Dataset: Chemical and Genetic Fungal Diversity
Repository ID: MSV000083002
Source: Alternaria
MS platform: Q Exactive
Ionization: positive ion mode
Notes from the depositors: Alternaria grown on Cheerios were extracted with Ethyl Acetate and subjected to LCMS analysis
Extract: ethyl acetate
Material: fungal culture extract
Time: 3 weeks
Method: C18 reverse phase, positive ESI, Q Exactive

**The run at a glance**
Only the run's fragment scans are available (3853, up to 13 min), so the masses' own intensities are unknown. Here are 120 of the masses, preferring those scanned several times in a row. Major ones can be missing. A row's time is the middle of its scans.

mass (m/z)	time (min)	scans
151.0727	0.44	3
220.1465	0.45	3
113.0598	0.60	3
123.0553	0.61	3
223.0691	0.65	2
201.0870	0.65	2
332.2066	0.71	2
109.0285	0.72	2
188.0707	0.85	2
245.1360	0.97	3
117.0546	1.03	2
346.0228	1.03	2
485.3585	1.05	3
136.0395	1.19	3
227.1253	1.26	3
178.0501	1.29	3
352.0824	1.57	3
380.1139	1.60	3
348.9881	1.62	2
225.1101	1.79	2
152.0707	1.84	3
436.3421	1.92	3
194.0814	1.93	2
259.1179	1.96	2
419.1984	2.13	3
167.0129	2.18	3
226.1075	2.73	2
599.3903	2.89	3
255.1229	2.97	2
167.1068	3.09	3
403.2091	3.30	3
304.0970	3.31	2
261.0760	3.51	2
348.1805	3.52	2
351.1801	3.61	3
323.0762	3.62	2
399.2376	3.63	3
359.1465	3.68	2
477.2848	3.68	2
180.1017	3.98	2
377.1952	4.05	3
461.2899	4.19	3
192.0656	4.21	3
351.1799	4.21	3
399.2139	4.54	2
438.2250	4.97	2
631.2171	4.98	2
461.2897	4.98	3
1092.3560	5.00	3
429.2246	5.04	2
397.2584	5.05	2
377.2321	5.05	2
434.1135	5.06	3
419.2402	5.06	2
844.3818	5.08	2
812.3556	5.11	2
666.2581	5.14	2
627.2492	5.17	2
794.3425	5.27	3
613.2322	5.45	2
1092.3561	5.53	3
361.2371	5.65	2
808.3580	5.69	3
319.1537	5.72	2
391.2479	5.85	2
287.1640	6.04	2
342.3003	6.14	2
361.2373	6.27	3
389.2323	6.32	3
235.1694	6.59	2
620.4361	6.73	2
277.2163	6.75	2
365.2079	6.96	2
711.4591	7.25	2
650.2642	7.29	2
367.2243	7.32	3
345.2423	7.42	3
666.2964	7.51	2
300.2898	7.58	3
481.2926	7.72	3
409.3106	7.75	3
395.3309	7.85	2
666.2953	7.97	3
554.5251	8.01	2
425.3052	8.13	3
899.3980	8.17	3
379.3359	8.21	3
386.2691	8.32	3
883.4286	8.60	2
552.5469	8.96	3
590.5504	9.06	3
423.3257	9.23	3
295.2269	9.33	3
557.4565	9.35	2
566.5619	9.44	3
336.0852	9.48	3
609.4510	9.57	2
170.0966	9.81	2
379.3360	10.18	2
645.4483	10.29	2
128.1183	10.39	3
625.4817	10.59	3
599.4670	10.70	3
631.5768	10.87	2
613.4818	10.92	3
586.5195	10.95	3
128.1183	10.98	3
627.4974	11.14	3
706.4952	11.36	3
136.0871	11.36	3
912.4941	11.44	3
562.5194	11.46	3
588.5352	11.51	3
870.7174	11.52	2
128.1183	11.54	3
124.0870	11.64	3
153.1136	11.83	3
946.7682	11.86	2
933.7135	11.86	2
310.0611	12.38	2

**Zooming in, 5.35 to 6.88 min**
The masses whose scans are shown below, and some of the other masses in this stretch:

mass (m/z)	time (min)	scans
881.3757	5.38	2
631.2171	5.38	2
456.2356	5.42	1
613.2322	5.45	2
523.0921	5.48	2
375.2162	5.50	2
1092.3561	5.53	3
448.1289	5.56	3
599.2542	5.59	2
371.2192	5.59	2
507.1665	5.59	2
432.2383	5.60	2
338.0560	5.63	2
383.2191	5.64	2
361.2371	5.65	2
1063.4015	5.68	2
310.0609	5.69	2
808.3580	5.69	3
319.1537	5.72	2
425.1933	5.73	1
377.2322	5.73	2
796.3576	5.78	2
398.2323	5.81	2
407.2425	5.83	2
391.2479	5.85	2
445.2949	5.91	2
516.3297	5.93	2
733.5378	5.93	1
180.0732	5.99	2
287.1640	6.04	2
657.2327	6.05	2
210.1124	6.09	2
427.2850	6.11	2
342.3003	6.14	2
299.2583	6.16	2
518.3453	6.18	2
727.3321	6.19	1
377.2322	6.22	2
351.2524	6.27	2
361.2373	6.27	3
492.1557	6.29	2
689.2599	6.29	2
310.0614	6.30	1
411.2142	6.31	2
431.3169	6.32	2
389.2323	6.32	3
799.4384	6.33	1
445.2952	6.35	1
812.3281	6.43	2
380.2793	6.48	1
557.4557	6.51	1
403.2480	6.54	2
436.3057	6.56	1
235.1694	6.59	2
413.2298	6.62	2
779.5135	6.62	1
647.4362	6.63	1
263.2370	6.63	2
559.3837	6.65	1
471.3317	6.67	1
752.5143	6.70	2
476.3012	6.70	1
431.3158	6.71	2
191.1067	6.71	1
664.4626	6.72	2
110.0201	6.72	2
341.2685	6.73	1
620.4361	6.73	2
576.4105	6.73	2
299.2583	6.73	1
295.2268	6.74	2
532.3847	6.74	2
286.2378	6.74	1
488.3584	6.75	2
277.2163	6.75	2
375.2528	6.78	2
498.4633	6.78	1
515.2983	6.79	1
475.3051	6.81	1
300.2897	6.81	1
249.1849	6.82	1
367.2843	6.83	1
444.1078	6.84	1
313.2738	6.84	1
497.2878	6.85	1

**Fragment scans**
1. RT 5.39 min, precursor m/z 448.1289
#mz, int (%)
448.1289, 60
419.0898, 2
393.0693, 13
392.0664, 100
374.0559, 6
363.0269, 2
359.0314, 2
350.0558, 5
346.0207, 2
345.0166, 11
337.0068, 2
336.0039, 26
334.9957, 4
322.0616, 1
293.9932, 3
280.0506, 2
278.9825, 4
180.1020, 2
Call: Reads as metal adduct ion. Estimated probability 0.50.

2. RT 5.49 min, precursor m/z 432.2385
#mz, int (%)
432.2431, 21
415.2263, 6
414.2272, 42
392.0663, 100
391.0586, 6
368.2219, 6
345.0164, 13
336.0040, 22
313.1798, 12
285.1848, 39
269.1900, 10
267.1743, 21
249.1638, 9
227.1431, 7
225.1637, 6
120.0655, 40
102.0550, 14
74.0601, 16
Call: Best ion formula, uncertain: C24H34NO6+. Estimated probability 0.77.
Assigned peaks: 74.0601 = C3H8NO+; 102.0550 = C4H8NO2+; 120.0655 = C4H10NO3+; 225.1637 = C17H21+; 227.1431 = C16H19O+; 249.1638 = C19H21+; 267.1743 = C19H23O+; 269.1900 = C19H25O+; 285.1848 = C19H25O2+; 313.1798 = C20H25O3+; 368.2219 = C23H30NO3+ loss of CH2O2 + H2O; 414.2272 = C24H32NO5+ loss of H2O; 432.2431 = C24H34NO6+ precursor

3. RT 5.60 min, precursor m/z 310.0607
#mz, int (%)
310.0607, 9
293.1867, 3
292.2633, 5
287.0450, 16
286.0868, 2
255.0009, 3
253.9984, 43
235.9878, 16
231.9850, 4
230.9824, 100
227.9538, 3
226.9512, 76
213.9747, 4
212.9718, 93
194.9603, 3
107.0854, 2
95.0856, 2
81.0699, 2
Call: Reads as inorganic or metal-containing ion. Estimated probability 0.80.

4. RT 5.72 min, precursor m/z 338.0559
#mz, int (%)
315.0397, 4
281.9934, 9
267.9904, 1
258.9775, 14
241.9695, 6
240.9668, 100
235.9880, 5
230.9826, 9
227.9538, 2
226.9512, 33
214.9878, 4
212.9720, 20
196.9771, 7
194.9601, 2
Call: Reads as inorganic or metal-containing ion. Estimated probability 0.80.

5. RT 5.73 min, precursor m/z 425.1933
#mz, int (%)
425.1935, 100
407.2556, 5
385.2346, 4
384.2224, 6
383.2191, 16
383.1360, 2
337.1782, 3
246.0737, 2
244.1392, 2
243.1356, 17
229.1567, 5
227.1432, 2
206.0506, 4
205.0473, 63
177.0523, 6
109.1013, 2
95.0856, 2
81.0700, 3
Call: Likely formula C23H30O6 ([M+Na]+, ion C23H30NaO6+). Estimated probability 0.96.
Assigned peaks: 81.0700 = C6H9+; 177.0523 = C8H10NaO3+; 205.0473 = C9H10NaO4+; 229.1567 = C14H22NaO+; 243.1356 = C14H20NaO2+; 337.1782 = C20H26NaO3+ loss of C3H4O3; 425.1935 = C23H30NaO6+ precursor

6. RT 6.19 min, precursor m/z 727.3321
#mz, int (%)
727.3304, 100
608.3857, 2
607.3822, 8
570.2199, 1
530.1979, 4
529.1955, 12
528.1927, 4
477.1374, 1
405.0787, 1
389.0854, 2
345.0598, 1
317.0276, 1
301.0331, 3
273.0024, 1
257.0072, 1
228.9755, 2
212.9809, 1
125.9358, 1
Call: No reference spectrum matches. No formula scored well.

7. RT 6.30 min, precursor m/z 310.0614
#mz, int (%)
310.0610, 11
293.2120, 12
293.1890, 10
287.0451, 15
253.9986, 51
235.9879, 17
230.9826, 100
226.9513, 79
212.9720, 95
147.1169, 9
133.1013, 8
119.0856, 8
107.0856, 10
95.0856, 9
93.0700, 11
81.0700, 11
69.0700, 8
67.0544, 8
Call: Reads as inorganic or metal-containing ion. This scan alone may not settle the call. Estimated probability 0.78.

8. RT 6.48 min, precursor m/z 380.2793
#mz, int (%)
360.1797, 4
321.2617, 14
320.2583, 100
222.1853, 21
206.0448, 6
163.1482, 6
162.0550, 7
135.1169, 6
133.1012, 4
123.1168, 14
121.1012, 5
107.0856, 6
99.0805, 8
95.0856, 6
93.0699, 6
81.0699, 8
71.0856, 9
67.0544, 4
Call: Composition C22H38NO4+; not identified further. Estimated probability 0.99.
Assigned peaks: 67.0544 = C5H7+; 71.0856 = C5H11+; 81.0699 = C6H9+; 93.0699 = C7H9+; 95.0856 = C7H11+; 99.0805 = C6H11O+; 107.0856 = C8H11+; 123.1168 = C9H15+; 133.1012 = C10H13+; 135.1169 = C10H15+; 162.0550 = C9H8NO2+; 163.1482 = C12H19+; 222.1853 = C14H24NO+; 320.2583 = C20H34NO2+ loss of C2H4O2

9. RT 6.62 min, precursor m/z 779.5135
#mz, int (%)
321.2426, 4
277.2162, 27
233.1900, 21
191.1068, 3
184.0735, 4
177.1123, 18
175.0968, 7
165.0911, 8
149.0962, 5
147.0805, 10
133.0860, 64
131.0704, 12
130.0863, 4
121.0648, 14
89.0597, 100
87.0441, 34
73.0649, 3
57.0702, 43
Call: Tentatively Triton X-100.13, CC(C)(C)CC(C)(C)c1ccc(OCCOCCOCCOCCOCCOCCOCCOCCOCCOCCOCCOCCOCCO)cc1 (C40H74O14, [M+H]+). Estimated probability 0.53. Likely class: Benzene and substituted derivatives.
Assigned peaks: 57.0702 = C4H9+; 87.0441 = C4H7O2+; 89.0597 = C4H9O2+; 121.0648 = C8H9O+; 131.0704 = C6H11O3+; 133.0860 = C6H13O3+; 147.0805 = C10H11O+; 149.0962 = C10H13O+; 165.0911 = C10H13O2+; 175.0968 = C8H15O4+; 177.1123 = C8H17O4+; 233.1900 = C16H25O+; 277.2162 = C18H29O2+
Chance of each structure for C40H74O14 [M+H]+: Triton X-100.13, CC(C)(C)CC(C)(C)c1ccc(OCCOCCOCCOCCOCCOCCOCCOCCOCCOCCOCCOCCOCCO)cc1: 53%; CCCCCCCCc1ccc(OCCOCCOCCOCCOCCOCCOCCOCCOCCOCCOCCOCCOCCO)cc1: 5%; other: 42%

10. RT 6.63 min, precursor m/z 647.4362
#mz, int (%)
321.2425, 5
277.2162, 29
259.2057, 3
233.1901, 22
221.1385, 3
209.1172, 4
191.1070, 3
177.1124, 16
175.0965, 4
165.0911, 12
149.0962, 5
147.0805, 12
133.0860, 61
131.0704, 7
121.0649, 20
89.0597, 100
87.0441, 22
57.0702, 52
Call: Composition C34H63O11+; not identified further. Estimated probability 0.93. Likely class: Benzene and substituted derivatives.
Assigned peaks: 57.0702 = C4H9+; 87.0441 = C4H7O2+; 89.0597 = C4H9O2+; 121.0649 = C8H9O+; 131.0704 = C6H11O3+; 133.0860 = C6H13O3+; 147.0805 = C10H11O+; 149.0962 = C10H13O+; 165.0911 = C10H13O2+; 177.1124 = C8H17O4+; 209.1172 = C12H17O3+; 233.1901 = C16H25O+; 277.2162 = C18H29O2+; 321.2425 = C20H33O3+

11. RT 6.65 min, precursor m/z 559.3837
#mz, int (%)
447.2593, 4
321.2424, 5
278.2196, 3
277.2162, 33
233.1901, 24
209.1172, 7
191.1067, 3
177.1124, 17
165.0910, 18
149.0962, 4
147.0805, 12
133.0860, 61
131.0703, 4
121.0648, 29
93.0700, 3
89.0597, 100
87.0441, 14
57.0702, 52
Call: [M+H]+ of C30H54O9, probably Anapoe-X-114, CC(C)(C)CC(C)(C)c1ccc(OCCOCCOCCOCCOCCOCCOCCOCCO)cc1. Estimated probability 0.70. Likely class: Benzene and substituted derivatives.
Assigned peaks: 57.0702 = C4H9+ (piece *C(C)(C)C); 87.0441 = C4H7O2+; 89.0597 = C4H9O2+ (piece *CCOCCO); 121.0648 = C8H9O+; 131.0703 = C6H11O3+; 133.0860 = C6H13O3+ (piece *CCOCCOCCO); 147.0805 = C10H11O+; 149.0962 = C10H13O+; 165.0910 = C10H13O2+; 177.1124 = C8H17O4+ (piece *CCOCCOCCOCCO); 209.1172 = C12H17O3+; 233.1901 = C16H25O+ (piece *CCOc1ccc(C(C)(C)CC(C)(C)C)cc1); 277.2162 = C18H29O2+ (piece *CCOCCOc1ccc(C(C)(C)CC(C)(C)C)cc1); 321.2424 = C20H33O3+ (piece *CCOCCOCCOc1ccc(C(C)(C)CC(C)(C)C)cc1); 447.2593 = C22H39O9+ (piece *c1ccc(OCCOCCOCCOCCOCCOCCOCCOCCO)cc1)
Chance of each structure for C30H54O9 [M+H]+: Anapoe-X-114, CC(C)(C)CC(C)(C)c1ccc(OCCOCCOCCOCCOCCOCCOCCOCCO)cc1: 70%; other: 30%

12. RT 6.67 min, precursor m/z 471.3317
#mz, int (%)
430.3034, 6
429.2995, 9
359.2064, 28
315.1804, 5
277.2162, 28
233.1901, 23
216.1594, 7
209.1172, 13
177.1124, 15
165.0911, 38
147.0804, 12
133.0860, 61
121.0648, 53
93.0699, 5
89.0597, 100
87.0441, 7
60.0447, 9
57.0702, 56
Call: [M+H]+ of C26H46O7, probably CC(C)(C)CC(C)(C)c1ccc(OCCOCCOCCOCCOCCOCCO)cc1. Estimated probability 0.76. Likely class: Benzene and substituted derivatives.
Assigned peaks: 57.0702 = C4H9+ (piece *C(C)(C)C); 87.0441 = C4H7O2+; 93.0699 = C7H9+; 121.0648 = C8H9O+; 147.0804 = C10H11O+; 165.0911 = C10H13O2+; 209.1172 = C12H17O3+; 233.1901 = C16H25O+ (piece *CCOc1ccc(C(C)(C)CC(C)(C)C)cc1); 277.2162 = C18H29O2+ (piece *CCOCCOc1ccc(C(C)(C)CC(C)(C)C)cc1); 315.1804 = C16H27O6+; 359.2064 = C18H31O7+ (piece *c1ccc(OCCOCCOCCOCCOCCOCCO)cc1)
Chance of each structure for C26H46O7 [M+H]+: CC(C)(C)CC(C)(C)c1ccc(OCCOCCOCCOCCOCCOCCO)cc1: 76%; other: 24%

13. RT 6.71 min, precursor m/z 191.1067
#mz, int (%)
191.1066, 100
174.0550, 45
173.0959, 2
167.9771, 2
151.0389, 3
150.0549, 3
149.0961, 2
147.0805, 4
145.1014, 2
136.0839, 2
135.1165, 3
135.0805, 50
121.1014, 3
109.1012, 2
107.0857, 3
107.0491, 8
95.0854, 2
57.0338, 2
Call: Composition C12H15O2+; not identified further. May be an in-source fragment. Estimated probability 1.00.
Assigned peaks: 57.0338 = C3H5O+; 107.0491 = C7H7O+ loss of C5H8O; 107.0857 = C8H11+ loss of C4H4O2; 135.0805 = C9H11O+ loss of C3H4O; 135.1165 = C10H15+ loss of C2O2; 147.0805 = C10H11O+ loss of C2H4O; 191.1066 = C12H15O2+ precursor

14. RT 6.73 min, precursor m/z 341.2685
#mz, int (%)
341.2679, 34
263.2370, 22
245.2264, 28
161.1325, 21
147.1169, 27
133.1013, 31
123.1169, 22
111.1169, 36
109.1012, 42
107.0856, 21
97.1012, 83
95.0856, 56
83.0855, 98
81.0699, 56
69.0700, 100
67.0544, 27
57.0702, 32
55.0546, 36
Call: Composition C20H37O4+; not identified further. Estimated probability 1.00. Likely class: Fatty Acyls.
Assigned peaks: 55.0546 = C4H7+; 57.0702 = C4H9+; 67.0544 = C5H7+; 69.0700 = C5H9+; 81.0699 = C6H9+; 83.0855 = C6H11+; 95.0856 = C7H11+; 97.1012 = C7H13+; 107.0856 = C8H11+; 109.1012 = C8H13+; 111.1169 = C8H15+; 123.1169 = C9H15+; 133.1013 = C10H13+; 147.1169 = C11H15+; 161.1325 = C12H17+; 245.2264 = C18H29+; 263.2370 = C18H31O+ loss of C2H6O3; 341.2679 = C20H37O4+ precursor

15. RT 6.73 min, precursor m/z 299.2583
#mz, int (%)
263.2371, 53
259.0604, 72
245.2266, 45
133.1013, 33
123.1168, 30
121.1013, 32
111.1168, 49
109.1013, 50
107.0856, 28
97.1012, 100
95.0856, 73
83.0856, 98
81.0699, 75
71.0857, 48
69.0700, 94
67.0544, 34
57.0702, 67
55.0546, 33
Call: Composition C18H35O3+; not identified further. Estimated probability 1.00.
Assigned peaks: 55.0546 = C4H7+; 57.0702 = C4H9+; 67.0544 = C5H7+; 69.0700 = C5H9+; 71.0857 = C5H11+; 81.0699 = C6H9+; 83.0856 = C6H11+; 95.0856 = C7H11+; 97.1012 = C7H13+; 107.0856 = C8H11+; 109.1013 = C8H13+; 111.1168 = C8H15+; 123.1168 = C9H15+; 133.1013 = C10H13+; 245.2266 = C18H29+ loss of 3 H2O; 263.2371 = C18H31O+ loss of 2 H2O

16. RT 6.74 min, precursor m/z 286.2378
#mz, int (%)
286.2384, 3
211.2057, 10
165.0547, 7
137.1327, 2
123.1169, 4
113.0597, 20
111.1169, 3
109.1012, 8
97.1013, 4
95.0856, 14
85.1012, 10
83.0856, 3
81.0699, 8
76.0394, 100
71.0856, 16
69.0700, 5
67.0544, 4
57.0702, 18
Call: Tentative: Gly-C14:0 (C16H31NO3, [M+H]+), CCCCCCCCCCCCCC(=O)NCC(=O)O, or a close isomer. Chain, branch and double-bond positions are not determined. Belongs to Organic acids and derivatives / Carboxylic acids and derivatives.
Assigned peaks: 57.0702 = C4H9+; 67.0544 = C5H7+; 69.0700 = C5H9+; 71.0856 = C5H11+; 76.0394 = C2H6NO2+; 81.0699 = C6H9+; 83.0856 = C6H11+; 85.1012 = C6H13+; 95.0856 = C7H11+; 97.1013 = C7H13+; 109.1012 = C8H13+; 111.1169 = C8H15+; 123.1169 = C9H15+; 137.1327 = C10H17+; 286.2384 = C16H32NO3+ precursor

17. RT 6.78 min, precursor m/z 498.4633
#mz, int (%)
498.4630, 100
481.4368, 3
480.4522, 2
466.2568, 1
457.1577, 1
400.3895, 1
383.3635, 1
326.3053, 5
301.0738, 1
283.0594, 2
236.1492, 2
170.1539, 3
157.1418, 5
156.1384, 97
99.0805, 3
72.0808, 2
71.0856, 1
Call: Likely formula C29H59N3O3 ([M+H]+, ion C29H60N3O3+). Estimated probability 0.73.
Assigned peaks: 156.1384 = C9H18NO+; 326.3053 = C20H40NO2+; 498.4630 = C29H60N3O3+ precursor

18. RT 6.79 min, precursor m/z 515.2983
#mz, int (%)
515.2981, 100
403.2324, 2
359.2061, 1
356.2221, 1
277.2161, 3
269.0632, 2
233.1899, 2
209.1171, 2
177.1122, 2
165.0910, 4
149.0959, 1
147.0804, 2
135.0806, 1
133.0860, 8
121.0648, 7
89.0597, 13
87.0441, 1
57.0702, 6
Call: Best ion formula, uncertain: C28H44NaO7+. Another ion of the same compound would help confirm this. Estimated probability 0.80.
Assigned peaks: 57.0702 = C4H9+; 87.0441 = C4H7O2+; 121.0648 = C8H9O+; 135.0806 = C9H11O+; 147.0804 = C10H11O+; 149.0959 = C10H13O+; 165.0910 = C10H13O2+; 209.1171 = C12H17O3+; 233.1899 = C16H25O+; 269.0632 = C10H14NaO7+; 277.2161 = C18H29O2+; 359.2061 = C18H31O7+; 515.2981 = C28H44NaO7+ precursor

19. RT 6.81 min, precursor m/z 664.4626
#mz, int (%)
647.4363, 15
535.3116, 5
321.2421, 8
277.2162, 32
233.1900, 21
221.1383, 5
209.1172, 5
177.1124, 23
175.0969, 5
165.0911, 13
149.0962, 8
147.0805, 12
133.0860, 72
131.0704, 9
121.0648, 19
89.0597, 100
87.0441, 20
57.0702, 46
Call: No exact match. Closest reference: Nonoxynol-9, CCCCCCCCCc1ccc(OCCOCCOCCOCCOCCOCCOCCOCCOCCO)cc1 ([M+NH4]+ 634.4525), shifted by +30.0106 (+CH2O). Ion C34H66NO11+, neutral C34H62O11. Treat the relationship as a lead only.
Assigned peaks: 57.0702 = C4H9+; 87.0441 = C4H7O2+; 89.0597 = C4H9O2+; 121.0648 = C8H9O+; 131.0704 = C6H11O3+; 133.0860 = C6H13O3+; 147.0805 = C10H11O+; 149.0962 = C10H13O+; 165.0911 = C10H13O2+; 175.0969 = C8H15O4+; 177.1124 = C8H17O4+; 209.1172 = C12H17O3+; 221.1383 = C10H21O5+; 277.2162 = C18H29O2+; 321.2421 = C20H33O3+; 647.4363 = C34H63O11+ loss of NH3

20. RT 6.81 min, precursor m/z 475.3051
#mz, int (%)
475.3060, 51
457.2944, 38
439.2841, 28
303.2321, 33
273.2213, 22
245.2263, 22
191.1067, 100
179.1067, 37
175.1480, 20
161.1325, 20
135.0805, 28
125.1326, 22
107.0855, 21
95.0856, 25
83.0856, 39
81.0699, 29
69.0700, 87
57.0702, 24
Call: Composition C28H43O6+; not identified further. Estimated probability 1.00.
Assigned peaks: 57.0702 = C4H9+; 69.0700 = C5H9+; 81.0699 = C6H9+; 83.0856 = C6H11+; 95.0856 = C7H11+; 107.0855 = C8H11+; 125.1326 = C9H17+; 135.0805 = C9H11O+; 161.1325 = C12H17+; 175.1480 = C13H19+; 179.1067 = C11H15O2+; 191.1067 = C12H15O2+; 245.2263 = C18H29+; 273.2213 = C19H29O+; 303.2321 = C20H31O2+; 439.2841 = C28H39O4+ loss of 2 H2O; 457.2944 = C28H41O5+ loss of H2O; 475.3060 = C28H43O6+ precursor

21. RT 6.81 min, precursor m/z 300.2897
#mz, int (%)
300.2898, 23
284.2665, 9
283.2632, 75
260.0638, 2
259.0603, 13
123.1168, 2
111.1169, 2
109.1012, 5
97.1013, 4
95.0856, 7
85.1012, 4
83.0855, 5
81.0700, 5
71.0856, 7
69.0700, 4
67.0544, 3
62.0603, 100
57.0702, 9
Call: Neutral formula C18H37NO2 ([M+H]+); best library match Palmitoylethanolamide, SMILES CCCCCCCCCCCCCCCC(=O)NCCO. Branching and double-bond position are not determined by this spectrum. Belongs to Carboximidic acids and derivatives.
Assigned peaks: 57.0702 = C4H9+; 62.0603 = C2H8NO+; 67.0544 = C5H7+; 69.0700 = C5H9+; 71.0856 = C5H11+; 81.0700 = C6H9+; 83.0855 = C6H11+; 85.1012 = C6H13+; 95.0856 = C7H11+; 97.1013 = C7H13+; 109.1012 = C8H13+; 123.1168 = C9H15+; 283.2632 = C18H35O2+ loss of NH3; 300.2898 = C18H38NO2+ precursor

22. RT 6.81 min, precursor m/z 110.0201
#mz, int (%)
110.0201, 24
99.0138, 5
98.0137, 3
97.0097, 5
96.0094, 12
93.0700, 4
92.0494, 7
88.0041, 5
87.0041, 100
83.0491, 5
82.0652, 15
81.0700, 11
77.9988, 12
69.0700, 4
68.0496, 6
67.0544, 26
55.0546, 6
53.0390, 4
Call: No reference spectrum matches. No formula scored well.

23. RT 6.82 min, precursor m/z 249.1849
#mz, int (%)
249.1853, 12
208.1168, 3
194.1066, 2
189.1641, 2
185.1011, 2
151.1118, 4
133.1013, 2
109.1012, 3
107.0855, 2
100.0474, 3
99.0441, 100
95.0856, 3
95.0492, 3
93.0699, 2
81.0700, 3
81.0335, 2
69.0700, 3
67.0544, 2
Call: Composition C16H25O2+; not identified further. Estimated probability 0.98.
Assigned peaks: 99.0441 = C5H7O2+; 151.1118 = C10H15O+ loss of C6H10O; 249.1853 = C16H25O2+ precursor

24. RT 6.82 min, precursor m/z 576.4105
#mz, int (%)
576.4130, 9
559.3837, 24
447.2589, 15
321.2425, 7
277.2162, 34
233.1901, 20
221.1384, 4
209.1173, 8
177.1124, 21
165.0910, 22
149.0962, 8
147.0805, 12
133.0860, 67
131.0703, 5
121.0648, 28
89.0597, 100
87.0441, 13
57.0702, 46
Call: Appears at about the same time as scan 11, and together they fit one molecule, C30H54O9, as [M+H]+ there and [M+NH4]+ here. Tentatively Anapoe-X-114, CC(C)(C)CC(C)(C)c1ccc(OCCOCCOCCOCCOCCOCCOCCOCCO)cc1 (C30H54O9, [M+NH4]+). Estimated probability 0.54.
Assigned peaks: 57.0702 = C4H9+; 87.0441 = C4H7O2+; 89.0597 = C4H9O2+; 121.0648 = C8H9O+; 131.0703 = C6H11O3+; 133.0860 = C6H13O3+; 147.0805 = C10H11O+; 149.0962 = C10H13O+; 165.0910 = C10H13O2+; 177.1124 = C8H17O4+; 209.1173 = C12H17O3+; 221.1384 = C10H21O5+; 233.1901 = C16H25O+; 277.2162 = C18H29O2+; 447.2589 = C22H39O9+; 559.3837 = C30H55O9+ loss of NH3; 576.4130 = C30H58NO9+ precursor
Chance of each structure for C30H54O9 [M+NH4]+: Anapoe-X-114, CC(C)(C)CC(C)(C)c1ccc(OCCOCCOCCOCCOCCOCCOCCOCCO)cc1: 54%; CCCCCCCCc1ccc(OCCOCCOCCOCCOCCOCCOCCOCCO)cc1: 11%; other: 35%

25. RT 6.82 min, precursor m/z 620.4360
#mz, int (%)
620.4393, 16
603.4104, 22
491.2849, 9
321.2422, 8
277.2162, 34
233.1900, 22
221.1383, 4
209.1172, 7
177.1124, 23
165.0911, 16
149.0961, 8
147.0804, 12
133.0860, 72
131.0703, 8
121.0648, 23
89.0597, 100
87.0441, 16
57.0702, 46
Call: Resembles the [M+NH4]+ spectrum of Nonoxynol-9 (CCCCCCCCCc1ccc(OCCOCCOCCOCCOCCOCCOCCOCCOCCO)cc1, m/z 634.4525); the precursor differs by -CH2. Formula C32H58O10, [M+NH4]+. Probably one CH2 fewer (demethylated form or lower homolog); the site is not known. The scaffold is a hypothesis.
Assigned peaks: 57.0702 = C4H9+; 87.0441 = C4H7O2+; 89.0597 = C4H9O2+; 121.0648 = C8H9O+; 131.0703 = C6H11O3+; 133.0860 = C6H13O3+; 147.0804 = C10H11O+; 149.0961 = C10H13O+; 165.0911 = C10H13O2+; 177.1124 = C8H17O4+; 209.1172 = C12H17O3+; 221.1383 = C10H21O5+; 233.1900 = C16H25O+; 277.2162 = C18H29O2+; 321.2422 = C20H33O3+; 491.2849 = C24H43O10+; 603.4104 = C32H59O10+ loss of NH3; 620.4393 = C32H62NO10+ precursor

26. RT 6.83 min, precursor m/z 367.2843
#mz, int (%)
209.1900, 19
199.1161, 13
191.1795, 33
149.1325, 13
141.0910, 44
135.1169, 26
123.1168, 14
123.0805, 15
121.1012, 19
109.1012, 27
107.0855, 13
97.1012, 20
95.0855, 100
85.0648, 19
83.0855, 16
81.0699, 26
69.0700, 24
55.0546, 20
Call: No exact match. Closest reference: FA 18:1;O2 ([M+H-H2O]+ 297.2424), shifted by +70.0419 (+C4H6O). That gives C22H39O4+. The scaffold is a hypothesis.
Assigned peaks: 55.0546 = C4H7+; 69.0700 = C5H9+; 81.0699 = C6H9+; 83.0855 = C6H11+; 85.0648 = C5H9O+; 95.0855 = C7H11+; 97.1012 = C7H13+; 107.0855 = C8H11+; 109.1012 = C8H13+; 123.1168 = C9H15+; 135.1169 = C10H15+; 141.0910 = C8H13O2+; 149.1325 = C11H17+

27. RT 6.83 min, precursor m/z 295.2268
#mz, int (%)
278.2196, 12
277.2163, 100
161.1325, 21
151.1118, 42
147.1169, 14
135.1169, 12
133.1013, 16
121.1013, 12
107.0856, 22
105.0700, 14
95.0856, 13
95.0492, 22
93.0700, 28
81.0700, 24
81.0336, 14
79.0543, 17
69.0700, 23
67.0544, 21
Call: A weak lead: FA 18:3;O, C18H30O3, [M+H]+. Estimated probability 0.56.
Assigned peaks: 67.0544 = C5H7+; 69.0700 = C5H9+; 79.0543 = C6H7+; 81.0336 = C5H5O+; 81.0700 = C6H9+; 93.0700 = C7H9+; 95.0492 = C6H7O+; 95.0856 = C7H11+; 105.0700 = C8H9+; 107.0856 = C8H11+; 133.1013 = C10H13+; 135.1169 = C10H15+; 147.1169 = C11H15+; 151.1118 = C10H15O+; 161.1325 = C12H17+; 277.2163 = C18H29O2+ loss of H2O

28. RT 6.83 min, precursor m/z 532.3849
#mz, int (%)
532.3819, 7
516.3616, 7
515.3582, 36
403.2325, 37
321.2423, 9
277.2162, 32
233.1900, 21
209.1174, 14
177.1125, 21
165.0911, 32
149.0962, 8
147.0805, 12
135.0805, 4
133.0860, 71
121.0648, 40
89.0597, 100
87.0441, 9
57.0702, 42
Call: [M+NH4]+ of C28H50O8, probably CC(C)(C)CC(C)(C)c1ccc(OCCOCCOCCOCCOCCOCCOCCO)cc1. Estimated probability 0.74. Likely class: Benzene and substituted derivatives.
Assigned peaks: 57.0702 = C4H9+ (piece *C(C)(C)C); 87.0441 = C4H7O2+; 121.0648 = C8H9O+; 135.0805 = C9H11O+; 147.0805 = C10H11O+; 149.0962 = C10H13O+; 165.0911 = C10H13O2+; 209.1174 = C12H17O3+; 233.1900 = C16H25O+ (piece *CCOc1ccc(C(C)(C)CC(C)(C)C)cc1); 277.2162 = C18H29O2+ (piece *CCOCCOc1ccc(C(C)(C)CC(C)(C)C)cc1); 403.2325 = C20H35O8+ (piece *c1ccc(OCCOCCOCCOCCOCCOCCOCCO)cc1); 515.3582 = C28H51O8+ loss of NH3; 532.3819 = C28H54NO8+ precursor
Chance of each structure for C28H50O8 [M+NH4]+: CC(C)(C)CC(C)(C)c1ccc(OCCOCCOCCOCCOCCOCCOCCO)cc1: 74%; other: 26%

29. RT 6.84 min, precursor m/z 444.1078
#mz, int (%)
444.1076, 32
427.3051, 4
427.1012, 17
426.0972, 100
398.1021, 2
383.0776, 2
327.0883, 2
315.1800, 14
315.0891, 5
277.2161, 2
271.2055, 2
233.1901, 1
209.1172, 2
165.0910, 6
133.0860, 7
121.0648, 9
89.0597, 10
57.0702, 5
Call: Likely formula C25H17NO7 ([M+H]+, ion C25H18NO7+). Estimated probability 0.71.
Assigned peaks: 121.0648 = C8H9O+; 426.0972 = C25H16NO6+ loss of H2O; 444.1076 = C25H18NO7+ precursor
Chance of each structure for C25H17NO7 [M+H]+: COc1ccc2c3c(n(-c4ccc(O)c(C(=O)O)c4)c(=O)c2c1OC)-c1ccccc1C3=O: 35%; other: 65%

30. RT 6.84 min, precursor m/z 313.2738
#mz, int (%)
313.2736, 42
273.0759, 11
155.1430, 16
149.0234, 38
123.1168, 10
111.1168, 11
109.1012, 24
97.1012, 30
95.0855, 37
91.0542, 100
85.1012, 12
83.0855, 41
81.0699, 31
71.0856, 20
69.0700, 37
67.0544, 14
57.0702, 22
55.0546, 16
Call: Composition C19H37O3+; not identified further. Estimated probability 1.00.
Assigned peaks: 55.0546 = C4H7+; 57.0702 = C4H9+; 67.0544 = C5H7+; 69.0700 = C5H9+; 71.0856 = C5H11+; 81.0699 = C6H9+; 83.0855 = C6H11+; 85.1012 = C6H13+; 91.0542 = C7H7+; 95.0855 = C7H11+; 97.1012 = C7H13+; 109.1012 = C8H13+; 111.1168 = C8H15+; 123.1168 = C9H15+; 155.1430 = C10H19O+; 313.2736 = C19H37O3+ precursor

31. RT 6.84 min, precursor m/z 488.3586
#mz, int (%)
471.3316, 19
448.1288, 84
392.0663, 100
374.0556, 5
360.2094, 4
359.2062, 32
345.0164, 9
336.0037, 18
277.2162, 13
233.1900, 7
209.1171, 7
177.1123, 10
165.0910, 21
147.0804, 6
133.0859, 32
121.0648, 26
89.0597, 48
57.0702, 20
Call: Comes out with scan 12, and the two masses fit one molecule, C26H46O7, as [M+H]+ there and [M+NH4]+ here. That would make the ion C26H50NO7+.

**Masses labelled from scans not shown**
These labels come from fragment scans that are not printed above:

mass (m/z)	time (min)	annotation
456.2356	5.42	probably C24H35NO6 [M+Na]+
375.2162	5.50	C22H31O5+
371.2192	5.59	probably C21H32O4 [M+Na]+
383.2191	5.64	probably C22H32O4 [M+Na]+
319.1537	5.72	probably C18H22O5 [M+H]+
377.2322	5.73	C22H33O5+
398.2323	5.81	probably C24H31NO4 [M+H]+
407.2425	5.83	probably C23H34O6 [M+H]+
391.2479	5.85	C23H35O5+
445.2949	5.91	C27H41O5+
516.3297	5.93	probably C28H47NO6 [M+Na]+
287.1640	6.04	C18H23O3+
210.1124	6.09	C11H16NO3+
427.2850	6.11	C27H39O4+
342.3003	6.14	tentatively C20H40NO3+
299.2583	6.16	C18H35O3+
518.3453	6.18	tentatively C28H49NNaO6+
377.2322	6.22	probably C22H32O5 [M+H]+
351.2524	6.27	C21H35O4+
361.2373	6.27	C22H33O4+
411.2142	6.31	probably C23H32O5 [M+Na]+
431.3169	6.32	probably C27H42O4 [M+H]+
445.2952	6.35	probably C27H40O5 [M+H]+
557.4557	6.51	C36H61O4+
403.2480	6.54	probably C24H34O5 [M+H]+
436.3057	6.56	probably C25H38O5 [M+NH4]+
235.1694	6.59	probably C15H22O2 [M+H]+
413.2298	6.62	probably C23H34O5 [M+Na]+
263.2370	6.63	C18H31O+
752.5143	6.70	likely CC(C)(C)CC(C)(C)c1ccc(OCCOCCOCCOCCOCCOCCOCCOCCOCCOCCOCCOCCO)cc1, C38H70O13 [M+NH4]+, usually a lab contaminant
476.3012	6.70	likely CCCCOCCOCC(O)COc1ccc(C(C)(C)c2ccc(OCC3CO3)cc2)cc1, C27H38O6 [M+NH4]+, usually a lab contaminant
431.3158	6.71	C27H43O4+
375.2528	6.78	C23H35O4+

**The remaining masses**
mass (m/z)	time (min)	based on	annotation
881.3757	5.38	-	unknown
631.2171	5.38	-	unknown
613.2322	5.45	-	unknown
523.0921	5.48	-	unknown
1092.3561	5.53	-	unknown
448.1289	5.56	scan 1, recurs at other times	probably a metal adduct ion (perhaps background, or a peak's tail)
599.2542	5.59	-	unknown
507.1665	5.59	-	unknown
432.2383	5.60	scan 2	tentatively C24H34NO6+
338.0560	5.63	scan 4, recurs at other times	probably an inorganic or metal-containing ion (perhaps background, or a peak's tail)
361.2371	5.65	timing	probably [M+H]+ of the molecule that gives 383.2191 (C22H32O4)
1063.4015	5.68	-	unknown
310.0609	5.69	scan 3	probably an inorganic or metal-containing ion
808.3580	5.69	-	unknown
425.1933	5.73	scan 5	probably C23H30O6 [M+Na]+
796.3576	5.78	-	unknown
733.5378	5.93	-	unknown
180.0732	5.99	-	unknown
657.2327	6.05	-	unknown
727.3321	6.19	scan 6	unknown
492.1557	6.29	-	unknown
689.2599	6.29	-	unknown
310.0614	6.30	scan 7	probably an inorganic or metal-containing ion
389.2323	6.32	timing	probably [M+H]+ of the molecule that gives 411.2142 (C23H32O5)
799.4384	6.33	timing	probably [2M+Na]+ of the molecule that gives 411.2142 (C23H32O5)
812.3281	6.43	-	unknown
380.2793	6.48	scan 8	C22H38NO4+
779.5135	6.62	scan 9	tentatively Triton X-100.13, C40H74O14 [M+H]+, usually a lab contaminant
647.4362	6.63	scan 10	C34H63O11+, in a PEG-type series, so probably a contaminant
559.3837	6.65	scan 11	likely Anapoe-X-114, C30H54O9 [M+H]+, usually a lab contaminant
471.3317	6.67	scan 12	likely CC(C)(C)CC(C)(C)c1ccc(OCCOCCOCCOCCOCCOCCO)cc1, C26H46O7 [M+H]+, usually a lab contaminant
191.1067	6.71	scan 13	C12H15O2+
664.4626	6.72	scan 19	probably C34H62O11 [M+NH4]+, in a PEG-type series, so probably a contaminant
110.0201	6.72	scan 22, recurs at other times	unknown (perhaps background, or a peak's tail)
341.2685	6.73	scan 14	C20H37O4+
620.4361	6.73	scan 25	probably C32H58O10 [M+NH4]+, in a PEG-type series, so probably a contaminant
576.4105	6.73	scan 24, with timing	probably [M+NH4]+ of the molecule that gives 559.3837 (likely Anapoe-X-114), usually a lab contaminant
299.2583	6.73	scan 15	C18H35O3+
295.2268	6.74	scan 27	tentatively FA 18:3;O, C18H30O3 [M+H]+
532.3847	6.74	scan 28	likely CC(C)(C)CC(C)(C)c1ccc(OCCOCCOCCOCCOCCOCCOCCO)cc1, C28H50O8 [M+NH4]+, usually a lab contaminant
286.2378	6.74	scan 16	tentatively Gly-C14:0 or an isomer, C16H31NO3 [M+H]+
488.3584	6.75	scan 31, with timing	probably [M+NH4]+ of the molecule that gives 471.3317 (C26H46O7), usually a lab contaminant
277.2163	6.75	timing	probably [M+H-H2O]+ of the molecule that gives 295.2268 (tentatively FA 18:3;O)
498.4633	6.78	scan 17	probably C29H59N3O3 [M+H]+
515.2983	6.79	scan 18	tentatively C28H44NaO7+
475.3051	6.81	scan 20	C28H43O6+
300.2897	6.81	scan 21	putatively Palmitoylethanolamide or an isomer, C18H37NO2 [M+H]+
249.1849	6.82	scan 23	C16H25O2+
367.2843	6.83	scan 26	C22H39O4+
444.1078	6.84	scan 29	probably C25H17NO7 [M+H]+
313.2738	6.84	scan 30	C19H37O3+
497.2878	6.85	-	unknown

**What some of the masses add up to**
- At 5.64 min, 2 masses probably come from one molecule, C22H32O4: 383.2191 [M+Na]+ and 361.2371 [M+H]+.
- At 6.31 min, 3 masses probably come from one molecule, C23H32O5: 411.2142 [M+Na]+, 389.2323 [M+H]+ and 799.4384 [2M+Na]+.
- At 6.65 min, 2 masses probably come from one molecule, likely Anapoe-X-114 (C30H54O9), usually a lab contaminant: 559.3837 [M+H]+ and 576.4105 [M+NH4]+.
- At 6.67 min, 2 masses probably come from one molecule, likely CC(C)(C)CC(C)(C)c1ccc(OCCOCCOCCOCCOCCOCCO)cc1 (C26H46O7), usually a lab contaminant: 471.3317 [M+H]+ and 488.3584 [M+NH4]+.
- At 6.74 min, 2 masses probably come from one molecule, tentatively FA 18:3;O (C18H30O3): 295.2268 [M+H]+ and 277.2163 [M+H-H2O]+.